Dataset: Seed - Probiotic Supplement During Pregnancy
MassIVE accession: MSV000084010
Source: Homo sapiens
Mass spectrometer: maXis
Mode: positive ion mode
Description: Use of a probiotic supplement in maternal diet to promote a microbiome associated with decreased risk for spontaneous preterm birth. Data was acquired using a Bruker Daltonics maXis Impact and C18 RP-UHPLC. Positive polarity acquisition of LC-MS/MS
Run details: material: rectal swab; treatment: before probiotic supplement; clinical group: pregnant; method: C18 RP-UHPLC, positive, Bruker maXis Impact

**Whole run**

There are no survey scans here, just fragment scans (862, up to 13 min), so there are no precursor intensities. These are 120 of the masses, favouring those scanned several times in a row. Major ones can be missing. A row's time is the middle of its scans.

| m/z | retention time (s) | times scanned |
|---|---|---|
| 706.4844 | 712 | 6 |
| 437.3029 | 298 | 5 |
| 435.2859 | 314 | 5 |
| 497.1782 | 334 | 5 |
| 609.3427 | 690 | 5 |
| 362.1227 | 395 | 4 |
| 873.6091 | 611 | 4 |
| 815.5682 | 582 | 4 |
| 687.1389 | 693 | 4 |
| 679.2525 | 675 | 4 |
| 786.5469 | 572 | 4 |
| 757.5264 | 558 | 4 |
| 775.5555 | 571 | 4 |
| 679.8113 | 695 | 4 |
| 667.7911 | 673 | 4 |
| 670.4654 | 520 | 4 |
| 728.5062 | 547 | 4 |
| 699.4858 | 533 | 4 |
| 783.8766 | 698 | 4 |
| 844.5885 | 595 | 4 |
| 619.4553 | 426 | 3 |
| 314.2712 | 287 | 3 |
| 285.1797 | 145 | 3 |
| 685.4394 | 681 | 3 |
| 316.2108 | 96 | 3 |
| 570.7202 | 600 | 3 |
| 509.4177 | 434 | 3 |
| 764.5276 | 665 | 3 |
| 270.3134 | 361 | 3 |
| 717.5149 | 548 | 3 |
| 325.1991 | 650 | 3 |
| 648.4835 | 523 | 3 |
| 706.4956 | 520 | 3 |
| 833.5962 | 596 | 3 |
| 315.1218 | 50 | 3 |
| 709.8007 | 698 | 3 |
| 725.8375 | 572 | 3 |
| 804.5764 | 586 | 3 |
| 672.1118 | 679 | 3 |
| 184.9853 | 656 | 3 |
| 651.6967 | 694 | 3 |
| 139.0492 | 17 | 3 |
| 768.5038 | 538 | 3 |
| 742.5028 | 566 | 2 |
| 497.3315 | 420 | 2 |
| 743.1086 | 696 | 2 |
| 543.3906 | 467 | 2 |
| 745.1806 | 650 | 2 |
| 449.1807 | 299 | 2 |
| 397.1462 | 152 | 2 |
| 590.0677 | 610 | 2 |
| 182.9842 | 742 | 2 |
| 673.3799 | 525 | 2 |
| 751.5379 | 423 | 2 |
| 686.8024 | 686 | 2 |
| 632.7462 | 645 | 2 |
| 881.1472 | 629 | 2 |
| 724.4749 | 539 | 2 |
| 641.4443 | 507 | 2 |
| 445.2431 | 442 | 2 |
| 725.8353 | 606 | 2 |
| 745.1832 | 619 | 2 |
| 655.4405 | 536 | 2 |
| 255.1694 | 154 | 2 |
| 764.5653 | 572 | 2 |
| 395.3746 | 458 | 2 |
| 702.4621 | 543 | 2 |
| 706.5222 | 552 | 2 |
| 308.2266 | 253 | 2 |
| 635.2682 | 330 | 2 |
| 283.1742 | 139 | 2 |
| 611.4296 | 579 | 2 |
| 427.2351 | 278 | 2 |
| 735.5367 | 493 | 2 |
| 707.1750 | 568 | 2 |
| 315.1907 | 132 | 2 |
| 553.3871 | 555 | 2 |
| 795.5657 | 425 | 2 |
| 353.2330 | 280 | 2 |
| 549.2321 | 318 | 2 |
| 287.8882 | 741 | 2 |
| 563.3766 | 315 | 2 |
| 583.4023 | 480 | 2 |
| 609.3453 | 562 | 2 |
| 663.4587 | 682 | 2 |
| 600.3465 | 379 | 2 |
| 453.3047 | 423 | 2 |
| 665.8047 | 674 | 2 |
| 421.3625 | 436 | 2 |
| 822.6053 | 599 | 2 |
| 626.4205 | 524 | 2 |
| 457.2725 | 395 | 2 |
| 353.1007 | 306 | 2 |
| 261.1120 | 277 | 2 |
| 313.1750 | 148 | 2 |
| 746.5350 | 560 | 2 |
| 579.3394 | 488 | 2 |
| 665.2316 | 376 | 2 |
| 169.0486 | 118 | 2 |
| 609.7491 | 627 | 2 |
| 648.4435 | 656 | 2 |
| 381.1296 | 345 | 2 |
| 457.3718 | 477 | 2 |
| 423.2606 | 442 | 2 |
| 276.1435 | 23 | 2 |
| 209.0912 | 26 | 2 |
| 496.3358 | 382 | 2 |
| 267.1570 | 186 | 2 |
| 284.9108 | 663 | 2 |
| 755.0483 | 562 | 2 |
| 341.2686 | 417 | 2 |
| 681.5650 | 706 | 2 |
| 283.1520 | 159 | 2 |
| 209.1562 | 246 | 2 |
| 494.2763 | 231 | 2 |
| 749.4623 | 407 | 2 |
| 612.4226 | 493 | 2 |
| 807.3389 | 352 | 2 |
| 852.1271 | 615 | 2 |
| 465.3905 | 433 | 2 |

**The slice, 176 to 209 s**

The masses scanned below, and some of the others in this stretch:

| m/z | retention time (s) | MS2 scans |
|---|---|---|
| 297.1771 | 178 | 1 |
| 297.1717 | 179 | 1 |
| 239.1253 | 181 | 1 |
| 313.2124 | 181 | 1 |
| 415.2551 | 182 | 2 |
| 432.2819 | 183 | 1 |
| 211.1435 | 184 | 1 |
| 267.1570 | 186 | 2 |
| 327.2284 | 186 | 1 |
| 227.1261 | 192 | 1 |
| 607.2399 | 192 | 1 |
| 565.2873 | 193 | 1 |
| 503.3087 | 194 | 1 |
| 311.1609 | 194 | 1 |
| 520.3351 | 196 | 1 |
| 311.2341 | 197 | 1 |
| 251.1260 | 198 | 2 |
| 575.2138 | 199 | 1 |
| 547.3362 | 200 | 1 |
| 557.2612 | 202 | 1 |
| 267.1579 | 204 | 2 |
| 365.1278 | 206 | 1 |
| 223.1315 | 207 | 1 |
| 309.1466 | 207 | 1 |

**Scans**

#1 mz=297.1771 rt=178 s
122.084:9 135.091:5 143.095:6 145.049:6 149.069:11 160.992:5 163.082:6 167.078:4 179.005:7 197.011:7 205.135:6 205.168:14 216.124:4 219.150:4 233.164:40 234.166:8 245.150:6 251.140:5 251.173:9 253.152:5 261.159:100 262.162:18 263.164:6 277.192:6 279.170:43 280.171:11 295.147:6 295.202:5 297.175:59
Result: Formula candidates: C15H25N2O4+, score 0.75. If right, neutral C15H24N2O4, [M+H]+. Under C15H25N2O4+: assigned ions: 279.170 C15H23N2O3+, 261.159 C15H21N2O2+, 253.152 C13H21N2O3+, 251.173 C14H23N2O2+, 233.164 C14H21N2O+, 205.168 C13H21N2+, 149.069 C8H9N2O+, 145.049 C6H9O4+, 135.091 C8H11N2+.

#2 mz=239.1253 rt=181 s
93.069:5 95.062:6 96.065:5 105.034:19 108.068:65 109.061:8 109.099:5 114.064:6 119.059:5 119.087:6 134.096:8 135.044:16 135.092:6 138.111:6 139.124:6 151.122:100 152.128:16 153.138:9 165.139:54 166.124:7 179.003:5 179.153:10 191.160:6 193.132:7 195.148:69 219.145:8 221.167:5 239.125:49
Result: By mass alone: 165.139 C10H17N2+.

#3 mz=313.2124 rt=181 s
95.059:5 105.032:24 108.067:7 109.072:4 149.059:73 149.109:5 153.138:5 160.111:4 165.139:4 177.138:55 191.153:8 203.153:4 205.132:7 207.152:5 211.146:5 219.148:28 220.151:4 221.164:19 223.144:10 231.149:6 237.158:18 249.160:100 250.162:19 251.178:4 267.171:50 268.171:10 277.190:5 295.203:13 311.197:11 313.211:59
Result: Mass differences fit H2O to 295.203, C2H6O to 267.171.

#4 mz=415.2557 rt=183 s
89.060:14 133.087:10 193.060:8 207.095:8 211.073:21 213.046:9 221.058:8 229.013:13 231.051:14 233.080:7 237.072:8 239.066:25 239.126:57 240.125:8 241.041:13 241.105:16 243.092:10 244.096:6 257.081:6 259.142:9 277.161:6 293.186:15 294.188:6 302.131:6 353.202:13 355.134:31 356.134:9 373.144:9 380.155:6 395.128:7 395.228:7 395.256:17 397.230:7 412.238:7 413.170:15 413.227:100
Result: Best ion formula, uncertain: C18H39O10+. A better scan would help confirm this. Some main peaks are unassigned, so the spectrum may be mixed.

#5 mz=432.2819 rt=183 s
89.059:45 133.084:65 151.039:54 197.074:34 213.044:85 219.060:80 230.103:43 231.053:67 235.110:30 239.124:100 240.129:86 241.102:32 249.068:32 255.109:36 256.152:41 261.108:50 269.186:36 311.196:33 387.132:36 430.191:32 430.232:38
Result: Best ion formula, uncertain: C18H42NO10+. A better scan would help confirm this.

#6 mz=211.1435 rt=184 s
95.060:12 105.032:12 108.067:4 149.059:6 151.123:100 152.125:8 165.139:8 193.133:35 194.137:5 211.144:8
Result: Ion formula C11H19N2O2+; adduct and structure open.
Assigned peaks: 95.060: C5H7N2+ | 105.032: C7H5O+ | 151.123: C9H15N2+ (loss of C2H4O2) | 193.133: C11H17N2O+ (loss of H2O) | 211.144: precursor

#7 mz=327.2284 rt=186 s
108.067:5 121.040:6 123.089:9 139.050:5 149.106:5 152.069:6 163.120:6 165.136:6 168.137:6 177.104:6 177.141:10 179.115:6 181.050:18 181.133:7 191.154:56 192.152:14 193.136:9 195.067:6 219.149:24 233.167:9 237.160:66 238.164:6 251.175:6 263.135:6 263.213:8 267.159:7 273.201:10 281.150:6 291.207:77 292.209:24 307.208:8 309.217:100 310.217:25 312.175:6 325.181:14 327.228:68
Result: Likely formula C17H30N2O4 ([M+H]+, ion C17H31N2O4+).
Assigned peaks: 121.040: C6H5N2O+ | 139.050: C6H7N2O2+ | 149.106: C9H13N2+ | 152.069: C8H10NO2+ | 163.120: C10H15N2+ | 165.136: C10H17N2+ | 168.137: C10H18NO+ | 179.115: C10H15N2O+ | 181.133: C10H17N2O+ | 191.154: C12H19N2+ | 237.160: C13H21N2O2+ (loss of C4H10O2) | 251.175: C14H23N2O2+ (loss of C3H8O2) | 267.159: C15H23O4+ (loss of C2H8N2) | 273.201: C15H29O4+ (loss of C2H2N2) | 291.207: C17H27N2O2+ (loss of 2 H2O) | 309.217: C17H29N2O3+ (loss of H2O) | 327.228: precursor

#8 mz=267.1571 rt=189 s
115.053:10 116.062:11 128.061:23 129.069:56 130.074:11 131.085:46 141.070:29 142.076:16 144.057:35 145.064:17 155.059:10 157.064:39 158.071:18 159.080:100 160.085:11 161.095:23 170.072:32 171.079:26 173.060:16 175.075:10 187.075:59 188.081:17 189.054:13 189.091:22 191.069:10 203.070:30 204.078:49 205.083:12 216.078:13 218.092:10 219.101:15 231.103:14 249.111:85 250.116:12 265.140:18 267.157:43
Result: Best ion formula, uncertain: C15H23O4+. A better scan would help confirm this.

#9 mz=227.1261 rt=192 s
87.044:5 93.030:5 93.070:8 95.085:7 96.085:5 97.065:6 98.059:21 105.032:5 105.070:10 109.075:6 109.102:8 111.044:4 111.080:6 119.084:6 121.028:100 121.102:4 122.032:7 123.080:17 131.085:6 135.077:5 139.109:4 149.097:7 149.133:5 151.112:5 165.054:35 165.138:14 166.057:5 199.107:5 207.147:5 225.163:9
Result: Best ion formula, uncertain: C12H19O4+.
Assigned peaks: 87.044: C4H7O2+ | 93.070: C7H9+ | 95.085: C7H11+ | 97.065: C6H9O+ | 105.032: C7H5O+ | 105.070: C8H9+ | 109.102: C8H13+ | 111.044: C6H7O2+ | 111.080: C7H11O+ | 119.084: C9H11+ | 121.028: C7H5O2+ | 123.080: C8H11O+ | 131.085: C10H11+ | 151.112: C10H15O+ (loss of C2H4O3) | 165.054: C9H9O3+

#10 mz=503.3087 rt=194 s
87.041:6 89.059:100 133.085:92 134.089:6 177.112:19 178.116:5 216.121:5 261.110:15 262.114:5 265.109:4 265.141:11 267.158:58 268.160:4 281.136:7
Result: Formula C22H46O12, ion [M+H]+. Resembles undecaethylene glycol (OCCOCCOCCOCCOCCOCCOCCOCCOCCOCCOCCO) but not peak for peak; possibly an isomer.
Assigned peaks: 89.059: C4H9O2+ | 133.085: C6H13O3+ | 177.112: C8H17O4+

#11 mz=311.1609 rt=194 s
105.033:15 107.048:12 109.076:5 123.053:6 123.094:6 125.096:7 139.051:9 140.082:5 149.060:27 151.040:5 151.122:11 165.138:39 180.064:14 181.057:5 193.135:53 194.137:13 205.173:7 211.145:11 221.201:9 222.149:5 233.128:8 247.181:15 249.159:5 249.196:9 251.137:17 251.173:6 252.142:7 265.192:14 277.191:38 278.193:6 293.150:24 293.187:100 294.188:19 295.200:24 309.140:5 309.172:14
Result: Ion formula C15H23N2O5+; adduct and structure open. A better scan would help confirm this.

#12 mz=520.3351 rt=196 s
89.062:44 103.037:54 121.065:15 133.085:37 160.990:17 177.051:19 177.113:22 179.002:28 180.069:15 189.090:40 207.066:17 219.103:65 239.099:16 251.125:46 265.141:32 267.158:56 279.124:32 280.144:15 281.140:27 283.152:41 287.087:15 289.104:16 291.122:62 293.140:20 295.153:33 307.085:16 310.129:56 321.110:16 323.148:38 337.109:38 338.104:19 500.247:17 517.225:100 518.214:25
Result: Appears at about the same time as scan 10, and together they fit one molecule, C22H46O12, as [M+H]+ there and [M+NH4]+ here. So this ion is probably C22H50NO12+.

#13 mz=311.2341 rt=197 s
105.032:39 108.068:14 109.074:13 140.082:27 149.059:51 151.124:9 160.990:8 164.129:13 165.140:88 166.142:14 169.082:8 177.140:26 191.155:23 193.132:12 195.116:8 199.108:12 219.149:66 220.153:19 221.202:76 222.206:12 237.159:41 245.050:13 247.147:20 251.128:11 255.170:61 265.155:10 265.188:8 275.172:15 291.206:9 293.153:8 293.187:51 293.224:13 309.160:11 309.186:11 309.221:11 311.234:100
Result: Mass differences fit H2O to 293.224, C4H8 to 255.170.

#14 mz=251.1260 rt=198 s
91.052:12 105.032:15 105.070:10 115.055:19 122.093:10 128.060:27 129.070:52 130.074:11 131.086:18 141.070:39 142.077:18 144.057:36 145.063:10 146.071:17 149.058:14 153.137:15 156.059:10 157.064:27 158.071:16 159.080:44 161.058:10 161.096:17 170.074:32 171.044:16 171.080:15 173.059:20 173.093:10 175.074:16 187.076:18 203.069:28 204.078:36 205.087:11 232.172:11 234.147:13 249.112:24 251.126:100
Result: Mass differences fit C6H10O4 to 105.070. Formula candidates: C14H19O4+, score 0.76. If right, neutral C14H18O4, [M+H]+. Under C14H19O4+: fragments: 203.069 C12H11O3+, 175.074 C11H11O2+, 173.093 C12H13O+, 173.059 C11H9O2+, 171.044 C11H7O2+, 161.096 C11H13O+, 161.058 C10H9O2+, 159.080 C11H11O+, 157.064 C11H9O+, 149.058 C9H9O2+, 141.070 C11H9+, 129.070 C10H9+, 115.055 C9H7+, 105.070 C8H9+, 105.032 C7H5O+, 91.052 C7H7+. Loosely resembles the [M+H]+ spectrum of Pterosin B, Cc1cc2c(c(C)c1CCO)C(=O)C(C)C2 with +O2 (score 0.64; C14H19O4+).

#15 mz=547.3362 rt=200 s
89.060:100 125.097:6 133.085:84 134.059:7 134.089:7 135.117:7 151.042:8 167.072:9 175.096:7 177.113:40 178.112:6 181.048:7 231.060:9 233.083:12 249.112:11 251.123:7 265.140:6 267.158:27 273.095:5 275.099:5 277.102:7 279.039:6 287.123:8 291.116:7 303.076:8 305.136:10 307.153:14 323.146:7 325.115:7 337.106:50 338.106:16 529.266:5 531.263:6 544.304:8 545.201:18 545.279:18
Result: By mass alone: 135.117 C10H15+, 89.060 C4H9O2+.

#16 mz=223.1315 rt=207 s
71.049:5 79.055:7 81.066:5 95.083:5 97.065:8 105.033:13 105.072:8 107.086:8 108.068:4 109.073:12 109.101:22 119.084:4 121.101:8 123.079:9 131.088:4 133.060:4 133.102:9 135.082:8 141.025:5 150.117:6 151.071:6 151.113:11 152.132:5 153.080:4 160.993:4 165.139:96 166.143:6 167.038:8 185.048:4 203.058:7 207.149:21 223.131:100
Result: By mass alone: 121.101 C9H13+, 109.101 C8H13+, 107.086 C8H11+, 79.055 C6H7+.

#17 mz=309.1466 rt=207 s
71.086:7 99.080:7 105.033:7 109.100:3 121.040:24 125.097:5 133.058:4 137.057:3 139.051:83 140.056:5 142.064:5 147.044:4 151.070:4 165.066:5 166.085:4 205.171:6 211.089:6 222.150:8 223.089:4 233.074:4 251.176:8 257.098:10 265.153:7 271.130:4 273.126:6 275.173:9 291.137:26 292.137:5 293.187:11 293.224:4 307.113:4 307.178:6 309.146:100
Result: Mass differences fit H2O to 291.137. By mass alone: 142.064 C10H8N+, 71.086 C5H11+. Formula candidates: C12H25N2O5S+, score 0.48; C14H22N4O2P+, score 0.14.

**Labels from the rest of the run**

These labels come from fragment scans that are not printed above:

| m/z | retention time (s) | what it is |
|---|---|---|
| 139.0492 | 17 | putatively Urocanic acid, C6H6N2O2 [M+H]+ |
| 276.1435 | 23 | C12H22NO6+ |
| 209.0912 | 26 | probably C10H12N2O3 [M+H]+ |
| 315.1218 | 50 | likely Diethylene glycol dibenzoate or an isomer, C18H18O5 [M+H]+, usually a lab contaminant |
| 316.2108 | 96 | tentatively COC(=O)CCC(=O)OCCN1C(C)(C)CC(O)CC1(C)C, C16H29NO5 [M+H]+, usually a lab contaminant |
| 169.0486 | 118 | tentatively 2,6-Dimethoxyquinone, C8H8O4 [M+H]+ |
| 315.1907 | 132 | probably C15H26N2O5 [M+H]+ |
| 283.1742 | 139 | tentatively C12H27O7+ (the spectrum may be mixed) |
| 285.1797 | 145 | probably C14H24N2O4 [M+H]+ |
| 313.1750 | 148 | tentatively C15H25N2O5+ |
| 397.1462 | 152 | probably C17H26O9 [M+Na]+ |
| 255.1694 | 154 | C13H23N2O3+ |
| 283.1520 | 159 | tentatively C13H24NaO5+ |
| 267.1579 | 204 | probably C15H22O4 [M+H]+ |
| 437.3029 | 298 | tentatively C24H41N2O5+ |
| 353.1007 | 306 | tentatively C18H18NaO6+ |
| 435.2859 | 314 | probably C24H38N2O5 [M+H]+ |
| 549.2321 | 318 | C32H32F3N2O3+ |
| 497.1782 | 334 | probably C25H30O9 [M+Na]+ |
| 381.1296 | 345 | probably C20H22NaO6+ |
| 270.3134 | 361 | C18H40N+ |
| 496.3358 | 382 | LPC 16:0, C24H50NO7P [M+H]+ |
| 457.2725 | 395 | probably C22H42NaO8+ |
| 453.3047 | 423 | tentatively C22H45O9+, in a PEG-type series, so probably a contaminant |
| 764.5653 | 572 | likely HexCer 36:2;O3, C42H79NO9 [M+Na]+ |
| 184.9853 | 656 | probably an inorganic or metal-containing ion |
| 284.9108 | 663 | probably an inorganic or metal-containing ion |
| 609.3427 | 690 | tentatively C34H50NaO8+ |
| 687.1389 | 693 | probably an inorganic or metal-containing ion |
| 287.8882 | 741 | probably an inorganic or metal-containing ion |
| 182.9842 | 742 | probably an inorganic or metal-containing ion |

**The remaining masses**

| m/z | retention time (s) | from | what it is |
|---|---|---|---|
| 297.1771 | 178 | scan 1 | unknown |
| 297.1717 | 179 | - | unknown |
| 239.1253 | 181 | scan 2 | unknown |
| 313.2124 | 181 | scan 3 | unknown |
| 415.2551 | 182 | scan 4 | tentatively C18H39O10+ (the spectrum may be mixed) |
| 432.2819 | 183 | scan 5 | tentatively C18H42NO10+ |
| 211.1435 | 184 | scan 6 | C11H19N2O2+ |
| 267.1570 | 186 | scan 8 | tentatively C15H23O4+ |
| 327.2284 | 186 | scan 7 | probably C17H30N2O4 [M+H]+ |
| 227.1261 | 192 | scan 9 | tentatively C12H19O4+ |
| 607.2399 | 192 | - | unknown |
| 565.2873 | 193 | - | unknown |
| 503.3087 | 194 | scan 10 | tentatively undecaethylene glycol or an isomer, C22H46O12 [M+H]+, usually a lab contaminant |
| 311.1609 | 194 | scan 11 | probably C15H23N2O5+ |
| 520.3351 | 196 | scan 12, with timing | probably [M+NH4]+ of the molecule that gives 503.3087 (tentatively undecaethylene glycol or an isomer), usually a lab contaminant |
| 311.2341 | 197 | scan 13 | unknown |
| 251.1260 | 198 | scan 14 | unknown |
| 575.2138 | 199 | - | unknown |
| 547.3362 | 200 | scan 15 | unknown |
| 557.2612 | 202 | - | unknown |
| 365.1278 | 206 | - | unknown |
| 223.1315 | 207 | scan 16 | unknown |
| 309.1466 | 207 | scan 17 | unknown |
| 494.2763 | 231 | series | likely an ethoxylated polymer, in a series with steps of C2H4O |
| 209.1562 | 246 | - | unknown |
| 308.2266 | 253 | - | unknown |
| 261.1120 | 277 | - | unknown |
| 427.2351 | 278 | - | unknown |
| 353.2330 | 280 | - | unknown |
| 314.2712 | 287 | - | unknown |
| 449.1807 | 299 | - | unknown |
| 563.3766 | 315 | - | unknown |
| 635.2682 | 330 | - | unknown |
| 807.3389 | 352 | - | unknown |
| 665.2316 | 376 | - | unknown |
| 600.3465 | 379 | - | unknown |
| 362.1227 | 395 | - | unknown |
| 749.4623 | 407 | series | likely an ethoxylated polymer, in a series with steps of C2H4O |
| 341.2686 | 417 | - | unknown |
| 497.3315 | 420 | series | likely an ethoxylated polymer, in a series with steps of C2H4O |
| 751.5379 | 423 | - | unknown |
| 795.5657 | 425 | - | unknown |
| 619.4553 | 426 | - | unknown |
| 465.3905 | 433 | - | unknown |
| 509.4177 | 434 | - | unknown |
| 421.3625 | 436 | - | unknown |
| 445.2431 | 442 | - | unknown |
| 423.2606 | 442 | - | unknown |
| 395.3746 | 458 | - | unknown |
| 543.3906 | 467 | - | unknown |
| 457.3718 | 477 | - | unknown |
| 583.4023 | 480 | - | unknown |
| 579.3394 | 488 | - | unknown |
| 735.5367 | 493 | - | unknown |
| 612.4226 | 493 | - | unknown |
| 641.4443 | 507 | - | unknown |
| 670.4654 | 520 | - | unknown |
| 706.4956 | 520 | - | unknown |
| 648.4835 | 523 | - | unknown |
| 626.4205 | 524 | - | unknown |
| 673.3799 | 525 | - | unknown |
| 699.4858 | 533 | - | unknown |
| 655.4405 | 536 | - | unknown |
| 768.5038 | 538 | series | likely an ethoxylated polymer, in a series with steps of C2H4O |
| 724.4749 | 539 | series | likely an ethoxylated polymer, in a series with steps of C2H4O |
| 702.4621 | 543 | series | likely an ethoxylated polymer, in a series with steps of C2H4O |
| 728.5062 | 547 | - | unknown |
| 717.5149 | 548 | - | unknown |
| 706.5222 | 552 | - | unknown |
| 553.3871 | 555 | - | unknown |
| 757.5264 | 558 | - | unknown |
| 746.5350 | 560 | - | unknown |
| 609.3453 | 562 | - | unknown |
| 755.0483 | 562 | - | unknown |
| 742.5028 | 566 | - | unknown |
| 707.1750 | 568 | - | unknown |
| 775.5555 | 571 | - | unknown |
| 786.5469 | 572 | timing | probably [M+2Na-H]+ of the molecule that gives 764.5653 (likely HexCer 36:2;O3) |
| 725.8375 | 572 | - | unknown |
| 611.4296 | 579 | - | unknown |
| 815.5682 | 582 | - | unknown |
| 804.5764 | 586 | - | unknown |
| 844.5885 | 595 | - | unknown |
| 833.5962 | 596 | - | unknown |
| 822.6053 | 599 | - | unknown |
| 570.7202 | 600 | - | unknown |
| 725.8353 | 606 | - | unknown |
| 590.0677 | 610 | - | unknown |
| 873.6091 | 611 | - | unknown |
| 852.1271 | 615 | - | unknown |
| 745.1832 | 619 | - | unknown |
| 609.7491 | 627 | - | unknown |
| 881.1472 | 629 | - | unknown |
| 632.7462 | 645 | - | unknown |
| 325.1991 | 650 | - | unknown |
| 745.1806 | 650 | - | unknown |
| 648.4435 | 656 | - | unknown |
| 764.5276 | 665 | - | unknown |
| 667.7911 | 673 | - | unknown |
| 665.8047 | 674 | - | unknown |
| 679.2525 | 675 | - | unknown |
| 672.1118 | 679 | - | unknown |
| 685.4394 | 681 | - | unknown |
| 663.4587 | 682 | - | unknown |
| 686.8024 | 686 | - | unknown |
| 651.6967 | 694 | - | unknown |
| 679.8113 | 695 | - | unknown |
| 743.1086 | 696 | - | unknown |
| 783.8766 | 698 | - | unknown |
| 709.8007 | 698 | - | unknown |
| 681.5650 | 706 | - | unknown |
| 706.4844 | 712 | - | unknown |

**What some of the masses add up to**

- At 194 s, 2 masses probably come from one molecule, tentatively undecaethylene glycol or an isomer (C22H46O12), usually a lab contaminant: 503.3087 [M+H]+ and 520.3351 [M+NH4]+.
- At 572 s, 2 masses probably come from one molecule, likely HexCer 36:2;O3 (C42H79NO9): 764.5653 [M+Na]+ and 786.5469 [M+2Na-H]+.